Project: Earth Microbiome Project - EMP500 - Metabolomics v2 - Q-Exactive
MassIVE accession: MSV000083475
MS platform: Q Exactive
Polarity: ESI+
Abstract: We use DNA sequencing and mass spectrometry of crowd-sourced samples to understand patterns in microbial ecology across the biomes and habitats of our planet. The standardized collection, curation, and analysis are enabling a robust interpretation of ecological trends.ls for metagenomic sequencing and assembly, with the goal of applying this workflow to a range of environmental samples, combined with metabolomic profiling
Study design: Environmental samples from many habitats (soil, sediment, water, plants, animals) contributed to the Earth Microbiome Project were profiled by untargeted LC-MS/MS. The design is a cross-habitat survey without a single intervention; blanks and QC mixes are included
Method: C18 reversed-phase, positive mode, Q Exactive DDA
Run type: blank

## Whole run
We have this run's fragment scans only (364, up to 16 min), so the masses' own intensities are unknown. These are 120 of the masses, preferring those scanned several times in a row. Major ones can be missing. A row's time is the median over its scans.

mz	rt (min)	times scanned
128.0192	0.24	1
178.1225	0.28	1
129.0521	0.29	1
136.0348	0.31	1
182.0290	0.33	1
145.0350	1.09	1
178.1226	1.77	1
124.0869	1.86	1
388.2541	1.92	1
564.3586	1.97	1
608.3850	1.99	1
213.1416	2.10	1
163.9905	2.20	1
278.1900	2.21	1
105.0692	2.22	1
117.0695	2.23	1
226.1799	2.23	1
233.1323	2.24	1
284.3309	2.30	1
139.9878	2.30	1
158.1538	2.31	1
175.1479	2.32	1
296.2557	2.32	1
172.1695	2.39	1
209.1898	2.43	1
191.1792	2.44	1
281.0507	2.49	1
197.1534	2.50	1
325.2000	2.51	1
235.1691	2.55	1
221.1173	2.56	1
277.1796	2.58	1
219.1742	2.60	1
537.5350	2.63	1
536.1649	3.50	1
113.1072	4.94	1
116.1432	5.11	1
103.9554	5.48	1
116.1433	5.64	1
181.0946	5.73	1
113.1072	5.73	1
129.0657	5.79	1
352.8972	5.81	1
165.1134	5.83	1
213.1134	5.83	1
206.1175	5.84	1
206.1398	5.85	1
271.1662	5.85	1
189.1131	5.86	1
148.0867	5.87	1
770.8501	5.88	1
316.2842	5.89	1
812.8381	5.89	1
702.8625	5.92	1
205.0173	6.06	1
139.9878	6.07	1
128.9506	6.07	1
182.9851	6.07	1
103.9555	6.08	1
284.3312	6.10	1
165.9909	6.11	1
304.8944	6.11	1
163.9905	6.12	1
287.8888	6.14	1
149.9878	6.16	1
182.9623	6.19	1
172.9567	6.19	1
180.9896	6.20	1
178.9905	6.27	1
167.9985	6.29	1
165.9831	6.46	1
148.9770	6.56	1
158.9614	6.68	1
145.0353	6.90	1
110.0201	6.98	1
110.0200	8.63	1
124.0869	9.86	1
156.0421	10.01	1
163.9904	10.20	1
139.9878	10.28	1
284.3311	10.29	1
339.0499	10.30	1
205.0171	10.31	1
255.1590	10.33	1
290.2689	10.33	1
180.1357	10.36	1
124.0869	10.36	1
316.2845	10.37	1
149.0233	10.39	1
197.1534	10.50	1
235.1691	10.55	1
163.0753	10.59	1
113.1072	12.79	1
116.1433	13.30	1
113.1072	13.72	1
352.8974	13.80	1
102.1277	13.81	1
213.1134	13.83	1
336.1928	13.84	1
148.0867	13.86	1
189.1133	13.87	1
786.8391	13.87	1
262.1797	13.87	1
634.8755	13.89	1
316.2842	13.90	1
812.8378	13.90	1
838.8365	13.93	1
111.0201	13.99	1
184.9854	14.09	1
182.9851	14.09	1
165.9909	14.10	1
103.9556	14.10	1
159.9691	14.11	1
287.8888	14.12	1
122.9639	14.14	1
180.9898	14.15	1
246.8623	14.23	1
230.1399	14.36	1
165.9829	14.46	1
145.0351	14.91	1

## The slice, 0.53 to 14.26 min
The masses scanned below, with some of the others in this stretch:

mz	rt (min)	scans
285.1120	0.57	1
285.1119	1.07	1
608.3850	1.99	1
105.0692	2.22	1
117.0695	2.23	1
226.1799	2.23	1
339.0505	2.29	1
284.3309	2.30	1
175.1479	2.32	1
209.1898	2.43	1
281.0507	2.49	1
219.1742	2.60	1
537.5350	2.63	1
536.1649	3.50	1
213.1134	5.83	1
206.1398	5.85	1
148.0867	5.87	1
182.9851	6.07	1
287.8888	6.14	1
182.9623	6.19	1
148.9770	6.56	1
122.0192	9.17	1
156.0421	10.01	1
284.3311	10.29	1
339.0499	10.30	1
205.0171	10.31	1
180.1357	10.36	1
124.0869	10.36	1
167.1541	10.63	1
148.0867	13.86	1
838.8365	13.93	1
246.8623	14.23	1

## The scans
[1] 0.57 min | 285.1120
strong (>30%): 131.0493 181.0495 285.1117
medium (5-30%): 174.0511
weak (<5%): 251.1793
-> Ion C17H17O4+, likely [M+H]+ of C17H16O4; structure open. (p = 0.89).
Peak assignments: 131.0493: C9H7O+; 181.0495: C9H9O4+; 285.1117: precursor

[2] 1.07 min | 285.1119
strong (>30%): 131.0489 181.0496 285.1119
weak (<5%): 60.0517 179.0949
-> Tentatively Flavokawain b, COc1cc(O)c(C(=O)C=Cc2ccccc2)c(OC)c1 or a related isomer (C17H16O4, [M+H]+). (p = 0.53).
Peak assignments: 131.0489: C9H7O+; 181.0496: C9H9O4+; 285.1119: precursor

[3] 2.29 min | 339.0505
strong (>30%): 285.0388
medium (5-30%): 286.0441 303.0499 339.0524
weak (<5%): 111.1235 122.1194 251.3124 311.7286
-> Tentative composition C18H11O7+. (p = 0.78).
Peak assignments: 285.0388: C15H9O6+; 339.0524: precursor

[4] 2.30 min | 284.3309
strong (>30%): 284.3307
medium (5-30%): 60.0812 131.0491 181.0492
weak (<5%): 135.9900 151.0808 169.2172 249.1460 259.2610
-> The ion is C19H42N+.

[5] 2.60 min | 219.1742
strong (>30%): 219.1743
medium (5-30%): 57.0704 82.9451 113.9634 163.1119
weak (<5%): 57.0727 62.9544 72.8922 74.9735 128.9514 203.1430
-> Ion C15H23O+, likely [M+H]+ of C15H22O; structure open.

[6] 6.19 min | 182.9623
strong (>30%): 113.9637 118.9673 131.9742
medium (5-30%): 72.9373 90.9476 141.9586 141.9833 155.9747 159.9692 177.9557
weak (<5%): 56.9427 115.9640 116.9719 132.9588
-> Likely inorganic or metal-containing ion. (p = 0.80)

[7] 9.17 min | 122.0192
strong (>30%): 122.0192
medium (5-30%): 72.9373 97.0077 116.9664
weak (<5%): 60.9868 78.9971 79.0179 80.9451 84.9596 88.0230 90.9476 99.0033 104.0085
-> Losses from the precursor: H2O to 104.0085.

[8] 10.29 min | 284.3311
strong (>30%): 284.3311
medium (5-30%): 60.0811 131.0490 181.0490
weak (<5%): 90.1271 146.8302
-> The ion is C19H42N+.

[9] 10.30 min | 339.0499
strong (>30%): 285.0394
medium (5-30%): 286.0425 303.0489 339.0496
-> Tentative composition C18H11O7+. (p = 0.78).
Peak assignments: 285.0394: C15H9O6+; 339.0496: precursor

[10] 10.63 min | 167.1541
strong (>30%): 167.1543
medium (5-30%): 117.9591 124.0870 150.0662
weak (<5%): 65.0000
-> Tentative composition C10H19N2+.

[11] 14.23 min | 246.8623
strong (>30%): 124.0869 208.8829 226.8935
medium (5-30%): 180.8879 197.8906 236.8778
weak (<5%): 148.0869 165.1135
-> Likely inorganic or metal-containing ion. (p = 0.80)

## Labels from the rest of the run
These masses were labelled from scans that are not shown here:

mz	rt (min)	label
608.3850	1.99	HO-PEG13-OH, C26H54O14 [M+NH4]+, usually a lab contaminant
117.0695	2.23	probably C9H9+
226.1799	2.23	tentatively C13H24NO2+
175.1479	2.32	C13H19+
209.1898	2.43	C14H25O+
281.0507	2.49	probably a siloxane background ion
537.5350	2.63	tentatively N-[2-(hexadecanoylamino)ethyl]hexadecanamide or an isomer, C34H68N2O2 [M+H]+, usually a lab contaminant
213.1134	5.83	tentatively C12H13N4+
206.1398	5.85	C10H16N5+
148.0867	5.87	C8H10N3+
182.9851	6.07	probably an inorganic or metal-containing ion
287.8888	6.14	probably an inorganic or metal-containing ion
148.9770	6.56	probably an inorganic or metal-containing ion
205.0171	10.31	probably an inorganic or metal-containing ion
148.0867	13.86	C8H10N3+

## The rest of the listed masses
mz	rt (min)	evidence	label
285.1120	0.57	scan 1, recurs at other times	probably C17H16O4 [M+H]+ (perhaps background, or a peak's tail)
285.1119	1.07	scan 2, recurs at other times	tentatively Flavokawain b or an isomer, C17H16O4 [M+H]+ (perhaps background, or a peak's tail)
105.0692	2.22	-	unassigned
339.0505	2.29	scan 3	tentatively C18H11O7+
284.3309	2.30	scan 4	probably C19H42N+
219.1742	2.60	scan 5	probably C15H22O [M+H]+
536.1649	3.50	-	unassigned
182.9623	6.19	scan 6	probably an inorganic or metal-containing ion
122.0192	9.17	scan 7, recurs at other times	unassigned (perhaps background, or a peak's tail)
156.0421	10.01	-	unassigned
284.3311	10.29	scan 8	probably C19H42N+
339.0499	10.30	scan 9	tentatively C18H11O7+
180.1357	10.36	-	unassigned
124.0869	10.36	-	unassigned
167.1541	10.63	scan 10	tentatively C10H19N2+
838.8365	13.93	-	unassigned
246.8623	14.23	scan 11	probably an inorganic or metal-containing ion